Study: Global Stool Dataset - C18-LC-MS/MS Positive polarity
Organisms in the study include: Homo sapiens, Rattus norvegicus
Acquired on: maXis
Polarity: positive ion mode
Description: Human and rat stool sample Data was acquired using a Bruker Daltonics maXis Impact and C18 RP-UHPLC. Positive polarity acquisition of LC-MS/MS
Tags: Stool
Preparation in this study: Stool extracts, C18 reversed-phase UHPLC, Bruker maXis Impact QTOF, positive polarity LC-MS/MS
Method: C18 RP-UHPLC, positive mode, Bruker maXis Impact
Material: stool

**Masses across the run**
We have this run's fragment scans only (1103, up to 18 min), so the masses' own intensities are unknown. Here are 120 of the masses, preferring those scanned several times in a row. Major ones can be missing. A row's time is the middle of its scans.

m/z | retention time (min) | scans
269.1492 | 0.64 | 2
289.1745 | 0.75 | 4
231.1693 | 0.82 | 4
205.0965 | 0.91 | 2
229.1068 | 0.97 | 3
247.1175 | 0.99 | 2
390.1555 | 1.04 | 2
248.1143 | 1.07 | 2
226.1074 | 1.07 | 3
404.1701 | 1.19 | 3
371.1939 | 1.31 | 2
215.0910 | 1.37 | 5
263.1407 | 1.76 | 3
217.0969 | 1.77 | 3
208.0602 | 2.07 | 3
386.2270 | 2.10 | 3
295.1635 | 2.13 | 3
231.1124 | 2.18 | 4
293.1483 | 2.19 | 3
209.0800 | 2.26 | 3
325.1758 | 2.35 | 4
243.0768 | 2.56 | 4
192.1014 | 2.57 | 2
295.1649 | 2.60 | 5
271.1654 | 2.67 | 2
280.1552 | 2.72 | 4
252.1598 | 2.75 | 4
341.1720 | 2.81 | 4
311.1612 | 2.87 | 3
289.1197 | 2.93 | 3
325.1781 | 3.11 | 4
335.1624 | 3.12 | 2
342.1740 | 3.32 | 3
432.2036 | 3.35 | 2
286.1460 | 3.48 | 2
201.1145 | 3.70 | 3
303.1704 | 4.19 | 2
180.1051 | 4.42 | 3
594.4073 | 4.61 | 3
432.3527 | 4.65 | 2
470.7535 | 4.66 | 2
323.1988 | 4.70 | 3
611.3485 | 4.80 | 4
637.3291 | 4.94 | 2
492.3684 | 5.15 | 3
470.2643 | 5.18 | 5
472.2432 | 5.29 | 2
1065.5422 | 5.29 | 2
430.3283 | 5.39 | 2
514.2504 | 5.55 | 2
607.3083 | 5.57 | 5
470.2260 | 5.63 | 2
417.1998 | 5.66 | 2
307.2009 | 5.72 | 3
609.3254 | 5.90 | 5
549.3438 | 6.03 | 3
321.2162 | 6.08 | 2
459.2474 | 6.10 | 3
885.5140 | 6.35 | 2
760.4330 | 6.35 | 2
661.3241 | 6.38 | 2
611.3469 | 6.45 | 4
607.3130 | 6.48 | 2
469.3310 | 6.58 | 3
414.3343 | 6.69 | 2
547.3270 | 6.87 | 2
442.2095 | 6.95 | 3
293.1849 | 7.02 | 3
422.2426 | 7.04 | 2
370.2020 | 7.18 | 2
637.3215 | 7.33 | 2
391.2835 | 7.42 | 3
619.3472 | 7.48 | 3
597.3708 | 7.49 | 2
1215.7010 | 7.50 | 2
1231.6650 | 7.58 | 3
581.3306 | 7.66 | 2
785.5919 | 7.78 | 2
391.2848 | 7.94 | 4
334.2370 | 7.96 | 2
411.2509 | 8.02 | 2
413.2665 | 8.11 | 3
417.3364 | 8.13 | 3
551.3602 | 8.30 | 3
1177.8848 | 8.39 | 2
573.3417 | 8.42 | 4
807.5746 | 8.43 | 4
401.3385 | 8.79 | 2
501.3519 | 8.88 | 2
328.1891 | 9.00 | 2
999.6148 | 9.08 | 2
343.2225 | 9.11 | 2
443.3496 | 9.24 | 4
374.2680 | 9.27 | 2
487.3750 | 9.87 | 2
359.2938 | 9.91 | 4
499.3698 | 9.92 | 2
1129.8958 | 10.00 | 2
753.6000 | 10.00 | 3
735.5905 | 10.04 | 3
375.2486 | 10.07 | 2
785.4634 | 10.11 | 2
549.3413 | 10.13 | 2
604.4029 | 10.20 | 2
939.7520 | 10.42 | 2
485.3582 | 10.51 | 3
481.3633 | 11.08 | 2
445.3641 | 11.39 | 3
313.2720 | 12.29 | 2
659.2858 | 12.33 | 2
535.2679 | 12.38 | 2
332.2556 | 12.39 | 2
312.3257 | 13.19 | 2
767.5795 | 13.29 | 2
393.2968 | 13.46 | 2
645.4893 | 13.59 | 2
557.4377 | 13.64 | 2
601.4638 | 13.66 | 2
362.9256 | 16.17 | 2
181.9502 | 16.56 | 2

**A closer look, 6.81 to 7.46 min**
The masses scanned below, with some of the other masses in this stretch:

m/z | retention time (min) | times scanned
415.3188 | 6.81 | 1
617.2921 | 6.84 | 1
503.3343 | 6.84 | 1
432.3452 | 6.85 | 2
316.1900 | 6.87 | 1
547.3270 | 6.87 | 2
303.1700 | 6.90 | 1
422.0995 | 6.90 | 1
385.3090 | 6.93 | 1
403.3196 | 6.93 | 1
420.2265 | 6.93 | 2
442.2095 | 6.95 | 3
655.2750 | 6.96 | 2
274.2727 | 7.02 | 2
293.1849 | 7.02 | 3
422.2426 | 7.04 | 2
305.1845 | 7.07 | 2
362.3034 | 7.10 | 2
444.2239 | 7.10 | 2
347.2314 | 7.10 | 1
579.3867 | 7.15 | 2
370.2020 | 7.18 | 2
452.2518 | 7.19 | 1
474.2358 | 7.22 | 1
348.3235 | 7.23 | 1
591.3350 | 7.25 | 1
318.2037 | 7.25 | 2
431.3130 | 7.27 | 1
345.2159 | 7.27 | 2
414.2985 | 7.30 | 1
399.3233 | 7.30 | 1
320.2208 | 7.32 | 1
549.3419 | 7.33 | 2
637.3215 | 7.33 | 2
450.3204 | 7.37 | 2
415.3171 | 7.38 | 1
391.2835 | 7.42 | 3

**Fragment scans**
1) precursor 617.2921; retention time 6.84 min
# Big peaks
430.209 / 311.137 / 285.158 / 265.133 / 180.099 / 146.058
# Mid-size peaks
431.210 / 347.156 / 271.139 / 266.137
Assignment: Ion C34H41N4O7+, likely [M+H]+ of C34H40N4O7; structure open.
Possible structures for C34H40N4O7 [M+H]+ (probability):
  11% C=CC1=C(C)C(Cc2[nH]c(C3c4[nH]c(Cc5[nH]c(C=O)c(C)c5CC)c(C)c4C(O)C3C(=O)O)c(CCC(=O)O)c2C)NC1=O (in silico)
  89% not listed
Assigned peaks:
  430.209 C26H28N3O3+
  311.137 C18H19N2O3+
  285.158 C17H21N2O2+
  271.139 C11H19N4O4+
  265.133 C17H17N2O+

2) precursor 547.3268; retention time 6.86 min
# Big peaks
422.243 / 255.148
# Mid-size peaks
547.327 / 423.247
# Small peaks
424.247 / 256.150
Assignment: Ion C32H43N4O4+, likely [M+H]+ of C32H42N4O4; structure open.
Assigned peaks:
  547.327 C32H43N4O4+ (precursor)
  255.148 C16H19N2O+

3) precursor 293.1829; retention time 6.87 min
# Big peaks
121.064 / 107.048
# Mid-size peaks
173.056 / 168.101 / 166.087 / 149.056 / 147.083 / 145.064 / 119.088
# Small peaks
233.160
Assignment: Ion formula probably C16H25N2O3+.
Assigned peaks:
  168.101 C9H14NO2+
  166.087 C9H12NO2+
  145.064 C10H9O+
  121.064 C8H9O+
  107.048 C7H7O+

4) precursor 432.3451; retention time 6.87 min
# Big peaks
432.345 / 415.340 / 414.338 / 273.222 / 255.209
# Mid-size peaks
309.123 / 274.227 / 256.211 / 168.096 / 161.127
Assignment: The ion is C27H46NO3+.
Assigned peaks:
  432.345 C27H46NO3+ (precursor)
  414.338 C27H44NO2+ (H2O lost)
  273.222 C19H29O+
  255.209 C19H27+

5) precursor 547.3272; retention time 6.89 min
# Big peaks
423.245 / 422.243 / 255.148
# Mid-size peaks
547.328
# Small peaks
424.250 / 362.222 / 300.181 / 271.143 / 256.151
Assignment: Ion C32H43N4O4+, likely [M+H]+ of C32H42N4O4; structure open. Class: Tetrapyrroles and derivatives.
Assigned peaks:
  547.328 C32H43N4O4+ (precursor)
  362.222 C23H28N3O+
  271.143 C16H19N2O2+
  255.148 C16H19N2O+

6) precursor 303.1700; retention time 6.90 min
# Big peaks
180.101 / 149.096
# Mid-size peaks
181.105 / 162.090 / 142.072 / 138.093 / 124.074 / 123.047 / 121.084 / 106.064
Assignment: Ion C17H23N2O3+, likely [M+H]+ of C17H22N2O3; structure open. A better scan would help confirm this.
Possible structures for C17H22N2O3 [M+H]+ (probability):
  16% CCC1=C(C)C(=O)NC1=Cc1[nH]c(C)c(CCC(=O)O)c1C
  3% CCC1=C(CC)C(=Cc2[nH]cc(CCC(=O)O)c2C)NC1=O
  3% CCC1=C(C)C(=O)NC1=Cc1cc(C)c(CCCC(=O)O)[nH]1
  78% not listed
Assigned peaks:
  162.090 C10H12NO+
  149.096 C10H13O+
  124.074 C7H10NO+
  121.084 C5H13O3+
  106.064 C7H8N+

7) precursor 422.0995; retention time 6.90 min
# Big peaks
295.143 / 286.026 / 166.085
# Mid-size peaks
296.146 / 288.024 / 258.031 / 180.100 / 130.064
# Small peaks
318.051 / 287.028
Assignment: Ion formula probably C20H21ClNO7+.
Assigned peaks:
  318.051 C16H13ClNO4+
  288.024 C11H11ClNO6+
  286.026 C15H9ClNO3+
  258.031 C14H9ClNO2+
  166.085 C9H12NO2+
  130.064 C9H8N+

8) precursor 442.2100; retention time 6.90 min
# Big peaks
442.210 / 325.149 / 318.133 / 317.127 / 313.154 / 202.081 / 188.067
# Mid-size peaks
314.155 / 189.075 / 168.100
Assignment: Ion formula probably C25H29N3NaO3+. A better scan would help confirm this.
Assigned peaks:
  442.210 C25H29N3NaO3+ (precursor)
  314.155 C22H20NO+
  202.081 C10H13NNaO2+
  188.067 C9H11NNaO2+

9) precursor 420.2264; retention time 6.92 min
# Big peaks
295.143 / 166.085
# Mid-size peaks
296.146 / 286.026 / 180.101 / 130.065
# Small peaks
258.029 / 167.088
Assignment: Ion formula probably C25H30N3O3+.
Assigned peaks:
  295.143 C18H19N2O2+
  166.085 C9H12NO2+
  130.065 C9H8N+

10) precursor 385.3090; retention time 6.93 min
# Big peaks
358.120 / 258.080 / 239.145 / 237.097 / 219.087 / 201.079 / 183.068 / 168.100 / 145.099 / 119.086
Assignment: The ion is C26H41O2+. A better scan would help confirm this. Much of the strong signal is not assigned to this ion.

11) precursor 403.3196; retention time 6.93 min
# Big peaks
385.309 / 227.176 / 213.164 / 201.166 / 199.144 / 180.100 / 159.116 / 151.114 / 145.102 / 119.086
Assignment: The ion is C26H43O3+.
Assigned peaks:
  385.309 C26H41O2+ (H2O lost)
  227.176 C17H23+
  213.164 C16H21+
  159.116 C12H15+
  145.102 C11H13+
  119.086 C9H11+

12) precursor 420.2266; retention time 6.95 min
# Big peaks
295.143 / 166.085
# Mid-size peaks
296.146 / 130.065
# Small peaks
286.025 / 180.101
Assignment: Ion formula probably C25H30N3O3+.
Assigned peaks:
  166.085 C9H12NO2+
  130.065 C9H8N+

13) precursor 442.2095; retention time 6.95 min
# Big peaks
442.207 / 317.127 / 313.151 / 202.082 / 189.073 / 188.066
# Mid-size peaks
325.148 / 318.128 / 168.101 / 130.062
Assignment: Ion formula probably C25H29N3NaO3+. A better scan would help confirm this.
Assigned peaks:
  442.207 C25H29N3NaO3+ (precursor)
  325.148 C17H22N2NaO3+
  202.082 C10H13NNaO2+
  188.066 C9H11NNaO2+
  168.101 C9H14NO2+

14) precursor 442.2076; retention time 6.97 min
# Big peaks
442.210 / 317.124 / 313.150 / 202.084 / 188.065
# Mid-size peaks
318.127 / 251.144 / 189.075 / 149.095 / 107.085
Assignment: Ion formula probably C25H29N3NaO3+. A better scan would help confirm this.
Assigned peaks:
  442.210 C25H29N3NaO3+ (precursor)
  251.144 C18H19O+
  149.095 C10H13O+
  107.085 C8H11+

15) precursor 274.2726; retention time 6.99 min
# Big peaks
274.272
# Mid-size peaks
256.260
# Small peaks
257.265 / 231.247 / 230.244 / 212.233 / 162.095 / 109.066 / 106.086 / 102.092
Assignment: Ion formula probably C16H36NO2+.
Possible structures (probability):
  10% Lauryldiethanolamine, CCCCCCCCCCCCN(CCO)CCO as [M+H]+
  4% Palmitic acid, CCCCCCCCCCCCCCCC(=O)O as [M+NH4]+
  86% not listed
Assigned peaks:
  274.272 C16H36NO2+ (precursor)
  256.260 C16H34NO+ (H2O lost)
  106.086 C4H12NO2+
  102.092 C5H12NO+

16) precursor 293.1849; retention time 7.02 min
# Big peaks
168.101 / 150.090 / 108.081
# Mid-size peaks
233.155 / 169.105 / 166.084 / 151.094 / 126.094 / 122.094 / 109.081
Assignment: Ion formula probably C16H25N2O3+.
Assigned peaks:
  233.155 C15H21O2+ (CH4N2O lost)
  168.101 C9H14NO2+
  166.084 C9H12NO2+
  150.090 C9H12NO+
  108.081 C7H10N+

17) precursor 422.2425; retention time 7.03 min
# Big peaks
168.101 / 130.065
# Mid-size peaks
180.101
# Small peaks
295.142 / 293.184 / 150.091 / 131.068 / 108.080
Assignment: Ion C25H32N3O3+, likely [M+H]+ of C25H31N3O3; structure open.
Assigned peaks:
  295.142 C18H19N2O2+
  293.184 C16H25N2O3+
  168.101 C9H14NO2+
  150.091 C9H12NO+
  130.065 C9H8N+
  108.080 C7H10N+

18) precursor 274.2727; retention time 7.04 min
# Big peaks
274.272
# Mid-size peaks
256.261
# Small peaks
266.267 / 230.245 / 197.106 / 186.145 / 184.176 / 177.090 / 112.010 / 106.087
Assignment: Ion formula probably C16H36NO2+.

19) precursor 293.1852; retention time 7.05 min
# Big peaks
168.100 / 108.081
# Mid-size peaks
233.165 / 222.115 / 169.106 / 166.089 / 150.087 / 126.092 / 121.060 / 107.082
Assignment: Ion formula probably C16H25N2O3+.
Assigned peaks:
  233.165 C14H21N2O+ (C2H4O2 lost)
  168.100 C9H14NO2+
  126.092 C7H12NO+
  121.060 C3H9N2O3+
  108.081 C7H10N+
  107.082 C3H11N2O2+

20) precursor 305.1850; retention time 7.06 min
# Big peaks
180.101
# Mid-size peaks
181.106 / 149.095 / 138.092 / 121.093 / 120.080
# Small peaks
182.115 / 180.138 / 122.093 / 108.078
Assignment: Ion C17H25N2O3+, likely [M+H]+ of C17H24N2O3; structure open. A better scan would help confirm this.
Assigned peaks:
  182.115 C10H16NO2+
  180.138 C11H18NO+
  149.095 C10H13O+
  138.092 C8H12NO+
  120.080 C8H10N+

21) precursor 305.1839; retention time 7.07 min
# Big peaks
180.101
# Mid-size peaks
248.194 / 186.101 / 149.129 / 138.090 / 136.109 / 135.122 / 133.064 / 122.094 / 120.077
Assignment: Ion C17H25N2O3+, likely [M+H]+ of C17H24N2O3; structure open. A better scan would help confirm this.
Assigned peaks:
  149.129 C6H17N2O2+
  138.090 C8H12NO+
  133.064 C9H9O+
  122.094 C8H12N+

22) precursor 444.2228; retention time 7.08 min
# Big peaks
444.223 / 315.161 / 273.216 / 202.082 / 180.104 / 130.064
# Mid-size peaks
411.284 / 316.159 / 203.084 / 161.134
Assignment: Elutes with scan 17, and together they fit one molecule, C25H31N3O3, as [M+H]+ there and [M+Na]+ here. So this ion is probably C25H31N3NaO3+.
Assigned peaks:
  444.223 C25H31N3NaO3+ (precursor)
  316.159 C15H23N3NaO3+
  202.082 C10H13NNaO2+

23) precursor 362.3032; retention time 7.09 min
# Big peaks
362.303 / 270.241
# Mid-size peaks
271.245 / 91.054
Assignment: The ion is C23H40NO2+. A better scan would help confirm this.
Assigned peaks:
  362.303 C23H40NO2+ (precursor)
  270.241 C16H32NO2+ (C7H8 lost)
  91.054 C7H7+

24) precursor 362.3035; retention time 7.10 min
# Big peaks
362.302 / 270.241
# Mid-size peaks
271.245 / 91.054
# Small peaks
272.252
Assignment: The ion is C23H40NO2+. A better scan would help confirm this.
Assigned peaks:
  362.302 C23H40NO2+ (precursor)
  270.241 C16H32NO2+ (C7H8 lost)
  91.054 C7H7+

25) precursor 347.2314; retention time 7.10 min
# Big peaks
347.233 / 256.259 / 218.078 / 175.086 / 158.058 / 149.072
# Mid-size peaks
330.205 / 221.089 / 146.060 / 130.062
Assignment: Ion C20H31N2O3+, likely [M+H]+ of C20H30N2O3; structure open. A better scan would help confirm this.
Assigned peaks:
  347.233 C20H31N2O3+ (precursor)
  330.205 C20H28NO3+ (NH3 lost)
  221.089 C11H13N2O3+
  218.078 C12H12NO3+
  175.086 C10H11N2O+
  158.058 C10H8NO+
  149.072 C8H9N2O+
  146.060 C9H8NO+

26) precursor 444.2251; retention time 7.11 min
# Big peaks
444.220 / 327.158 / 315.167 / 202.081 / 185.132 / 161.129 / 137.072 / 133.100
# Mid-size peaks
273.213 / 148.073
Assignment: Elutes with scan 17, and the two masses fit one molecule, C25H31N3O3, as [M+H]+ there and [M+Na]+ here. So this ion is probably C25H31N3NaO3+.
Assigned peaks:
  444.220 C25H31N3NaO3+ (precursor)
  202.081 C10H13NNaO2+
  185.132 C14H17+
  137.072 C7H9N2O+
  133.100 C10H13+

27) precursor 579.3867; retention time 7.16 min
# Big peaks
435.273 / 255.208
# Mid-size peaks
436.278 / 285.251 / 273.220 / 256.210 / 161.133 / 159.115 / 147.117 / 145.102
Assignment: Likely Timosaponin a1, CC1CCC2(OC1)OC1CC3C4CCC5CC(OC6OC(CO)C(O)C(O)C6O)CCC5(C)C4CCC3(C)C1C2C or a close isomer (C33H54O8, [M+H]+).
Possible structures for C33H54O8 [M+H]+ (probability):
  14% Timosaponin a1, CC1CCC2(OC1)OC1CC3C4CCC5CC(OC6OC(CO)C(O)C(O)C6O)CCC5(C)C4CCC3(C)C1C2C
  4% CC1CCC2(OC1)OC1CC3C4CCC5CC(OC(O)C(O)=C(O)C(O)CCO)CCC5(C)C4CCC3(C)C1C2C
  82% not listed
Assigned peaks:
  435.273 C25H39O6+
  273.220 C19H29O+
  255.208 C19H27+
  161.133 C12H17+
  159.115 C12H15+
  147.117 C11H15+
  145.102 C11H13+

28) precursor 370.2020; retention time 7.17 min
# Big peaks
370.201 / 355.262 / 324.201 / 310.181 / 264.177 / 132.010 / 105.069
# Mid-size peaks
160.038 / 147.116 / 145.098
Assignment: Ion formula probably C19H32NO4S+. A better scan would help confirm this.
Assigned peaks:
  370.201 C19H32NO4S+ (precursor)
  324.201 C18H30NO2S+ (CH2O2 lost)
  310.181 C17H28NO2S+ (C2H4O2 lost)
  160.038 C9H6NO2+
  147.116 C11H15+
  132.010 C4H6NO2S+
  105.069 C8H9+

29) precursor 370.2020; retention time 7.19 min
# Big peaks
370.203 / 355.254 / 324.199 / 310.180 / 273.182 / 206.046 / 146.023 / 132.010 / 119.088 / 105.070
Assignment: Ion formula probably C19H32NO4S+. A better scan would help confirm this.
Assigned peaks:
  370.203 C19H32NO4S+ (precursor)
  324.199 C18H30NO2S+ (CH2O2 lost)
  310.180 C17H28NO2S+ (C2H4O2 lost)
  273.182 C18H25O2+
  206.046 C7H12NO4S+
  132.010 C4H6NO2S+
  119.088 C6H15S+
  105.070 C8H9+

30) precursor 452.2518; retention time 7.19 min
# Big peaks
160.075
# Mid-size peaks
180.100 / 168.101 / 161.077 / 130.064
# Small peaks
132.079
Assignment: Ion formula probably C26H34N3O4+. A better scan would help confirm this.
Assigned peaks:
  168.101 C9H14NO2+
  160.075 C10H10NO+
  132.079 C9H10N+
  130.064 C9H8N+

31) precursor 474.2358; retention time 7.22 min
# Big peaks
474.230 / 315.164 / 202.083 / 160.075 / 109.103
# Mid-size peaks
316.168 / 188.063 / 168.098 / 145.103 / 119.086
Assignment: Ion formula probably C26H33N3NaO4+. Another ion of the same compound would help confirm this.
Assigned peaks:
  474.230 C26H33N3NaO4+ (precursor)
  315.164 C16H24N2NaO3+
  188.063 C4H11N3NaO4+
  160.075 C10H10NO+
  119.086 C9H11+

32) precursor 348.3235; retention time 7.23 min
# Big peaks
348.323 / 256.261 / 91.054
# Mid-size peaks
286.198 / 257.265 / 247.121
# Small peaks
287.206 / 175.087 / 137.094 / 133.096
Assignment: Ion formula probably C23H42NO+. This spectrum alone may not be enough to confirm it.
Assigned peaks:
  348.323 C23H42NO+ (precursor)
  256.261 C16H34NO+ (C7H8 lost)
  137.094 C9H13O+
  91.054 C7H7+

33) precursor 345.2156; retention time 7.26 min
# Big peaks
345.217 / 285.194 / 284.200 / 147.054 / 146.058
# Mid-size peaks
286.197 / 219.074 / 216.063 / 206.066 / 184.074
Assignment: Ion C20H29N2O3+, likely [M+H]+ of C20H28N2O3; structure open.
Assigned peaks:
  345.217 C20H29N2O3+ (precursor)
  285.194 C18H25N2O+ (C2H4O2 lost)
  284.200 C19H26NO+ (CH3NO2 lost)
  219.074 C11H11N2O3+
  216.063 C12H10NO3+
  147.054 C8H7N2O+
  146.058 C9H8NO+

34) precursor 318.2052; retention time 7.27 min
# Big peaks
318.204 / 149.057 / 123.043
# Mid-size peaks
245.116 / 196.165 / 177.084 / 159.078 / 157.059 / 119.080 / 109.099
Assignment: Ion formula probably C19H28NO3+. Much of the strong signal is not assigned to this ion.

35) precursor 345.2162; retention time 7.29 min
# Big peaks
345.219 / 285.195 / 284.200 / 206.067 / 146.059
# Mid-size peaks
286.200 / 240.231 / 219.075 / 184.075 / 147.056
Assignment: Ion C20H29N2O3+, likely [M+H]+ of C20H28N2O3; structure open.
Assigned peaks:
  345.219 C20H29N2O3+ (precursor)
  285.195 C18H25N2O+ (C2H4O2 lost)
  284.200 C19H26NO+ (CH3NO2 lost)
  219.075 C11H11N2O3+
  184.075 C12H10NO+
  147.056 C8H7N2O+
  146.059 C9H8NO+

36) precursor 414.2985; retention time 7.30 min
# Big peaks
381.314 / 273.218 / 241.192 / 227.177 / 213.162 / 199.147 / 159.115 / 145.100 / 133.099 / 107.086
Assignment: Ion formula probably C26H40NO3+. Possibly formed in the source.
Assigned peaks:
  273.218 C19H29O+
  241.192 C18H25+
  227.177 C17H23+
  213.162 C16H21+
  199.147 C15H19+
  159.115 C12H15+
  145.100 C11H13+
  133.099 C10H13+
  107.086 C8H11+

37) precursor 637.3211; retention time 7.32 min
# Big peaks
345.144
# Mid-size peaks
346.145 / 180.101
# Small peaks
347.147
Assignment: Ion formula probably C34H45N4O8+.

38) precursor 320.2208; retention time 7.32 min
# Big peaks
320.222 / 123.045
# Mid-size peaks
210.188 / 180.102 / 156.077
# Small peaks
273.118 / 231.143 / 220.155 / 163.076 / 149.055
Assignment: Ion formula probably C19H30NO3+.

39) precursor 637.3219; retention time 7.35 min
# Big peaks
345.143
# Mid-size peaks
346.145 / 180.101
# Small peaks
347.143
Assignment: Ion formula probably C34H45N4O8+.

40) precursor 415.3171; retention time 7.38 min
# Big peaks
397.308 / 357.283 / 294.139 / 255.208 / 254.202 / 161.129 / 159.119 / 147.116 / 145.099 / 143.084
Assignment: Tentatively trihydroxycholestanoic acid, CC(CCCC(C)C1CCC2C3C(O)CC4CC(O)CCC4(C)C3CC(O)C12C)C(=O)O or a related isomer (C27H46O5, [M+H-2H2O]+).
Assigned peaks:
  397.308 C27H41O2+ (H2O lost)
  255.208 C19H27+
  147.116 C11H15+
  145.099 C11H13+
  143.084 C11H11+

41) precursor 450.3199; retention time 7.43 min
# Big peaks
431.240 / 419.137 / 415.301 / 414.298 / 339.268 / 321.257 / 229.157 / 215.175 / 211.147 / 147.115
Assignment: [M+H]+ of C26H43NO5: glycodeoxycholic acid, CC(CCC(=O)NCC(=O)O)C1CCC2C3CCC4CC(O)CCC4(C)C3CC(O)C12C, or an isomer much like it. Class: Steroids and steroid derivatives.
Possible structures for C26H43NO5 [M+H]+ (probability):
  46% glycodeoxycholic acid, CC(CCC(=O)NCC(=O)O)C1CCC2C3CCC4CC(O)CCC4(C)C3CC(O)C12C
  11% Glycoursodeoxycholic acid, CC(CCC(=O)NCC(=O)O)C1CCC2C3C(O)CC4CC(O)CCC4(C)C3CCC12C
  5% Glycohyodeoxycholic acid, CC(CCC(=O)NCC(=O)O)C1CCC2C3CC(O)C4CC(O)CCC4(C)C3CCC12C
  38% not listed
Assigned peaks:
  414.298 C26H40NO3+ (2 H2O lost)
  339.268 C24H35O+
  321.257 C24H33+
  229.157 C16H21O+
  211.147 C16H19+
  147.115 C11H15+

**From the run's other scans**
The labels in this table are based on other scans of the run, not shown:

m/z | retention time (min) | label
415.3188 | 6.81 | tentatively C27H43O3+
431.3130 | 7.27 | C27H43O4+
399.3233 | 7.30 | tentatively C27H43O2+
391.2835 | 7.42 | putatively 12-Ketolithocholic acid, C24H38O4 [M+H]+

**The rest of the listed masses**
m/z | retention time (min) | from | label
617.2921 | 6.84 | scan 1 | probably C34H40N4O7 [M+H]+
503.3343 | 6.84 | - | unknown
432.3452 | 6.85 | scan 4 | C27H46NO3+
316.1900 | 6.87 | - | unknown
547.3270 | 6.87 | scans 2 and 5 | probably C32H42N4O4 [M+H]+
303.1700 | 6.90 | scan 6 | probably C17H22N2O3 [M+H]+
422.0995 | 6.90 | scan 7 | tentatively C20H21ClNO7+
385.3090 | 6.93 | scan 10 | probably C26H41O2+ (the spectrum may be mixed)
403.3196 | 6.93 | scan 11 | C26H43O3+
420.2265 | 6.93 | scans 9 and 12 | tentatively C25H30N3O3+
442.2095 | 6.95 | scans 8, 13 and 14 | tentatively C25H29N3NaO3+
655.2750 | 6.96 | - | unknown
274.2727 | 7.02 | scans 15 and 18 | tentatively C16H36NO2+
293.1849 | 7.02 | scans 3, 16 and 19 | tentatively C16H25N2O3+
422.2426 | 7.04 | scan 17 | probably C25H31N3O3 [M+H]+
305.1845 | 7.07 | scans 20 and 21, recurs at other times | probably C17H24N2O3 [M+H]+ (perhaps background, or a peak's tail)
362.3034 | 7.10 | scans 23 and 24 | probably C23H40NO2+
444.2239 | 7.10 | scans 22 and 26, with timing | probably [M+Na]+ of the molecule that gives 422.2426 (C25H31N3O3)
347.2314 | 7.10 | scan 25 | probably C20H30N2O3 [M+H]+
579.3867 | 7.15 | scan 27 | likely Timosaponin a1 or an isomer, C33H54O8 [M+H]+
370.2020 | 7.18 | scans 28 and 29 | tentatively C19H32NO4S+
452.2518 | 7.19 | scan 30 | tentatively C26H34N3O4+
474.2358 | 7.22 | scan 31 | tentatively C26H33N3NaO4+
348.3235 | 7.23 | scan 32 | tentatively C23H42NO+
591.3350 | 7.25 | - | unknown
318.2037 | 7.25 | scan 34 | tentatively C19H28NO3+ (the spectrum may be mixed)
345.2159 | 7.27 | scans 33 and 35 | probably C20H28N2O3 [M+H]+
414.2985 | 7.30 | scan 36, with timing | probably [M+H-2H2O]+ of the molecule that gives 450.3204 (glycodeoxycholic acid or an isomer)
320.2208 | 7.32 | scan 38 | tentatively C19H30NO3+
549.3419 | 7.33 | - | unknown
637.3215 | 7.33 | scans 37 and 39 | tentatively C34H45N4O8+
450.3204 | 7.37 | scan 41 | glycodeoxycholic acid or an isomer, C26H43NO5 [M+H]+
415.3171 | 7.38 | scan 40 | tentatively trihydroxycholestanoic acid or an isomer, C27H46O5 [M+H-2H2O]+

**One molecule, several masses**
- At 7.04 min, 2 masses probably come from one molecule, C25H31N3O3: 422.2426 [M+H]+ and 444.2239 [M+Na]+.
- At 7.37 min, 2 masses probably come from one molecule, glycodeoxycholic acid or an isomer (C26H43NO5): 450.3204 [M+H]+ and 414.2985 [M+H-2H2O]+.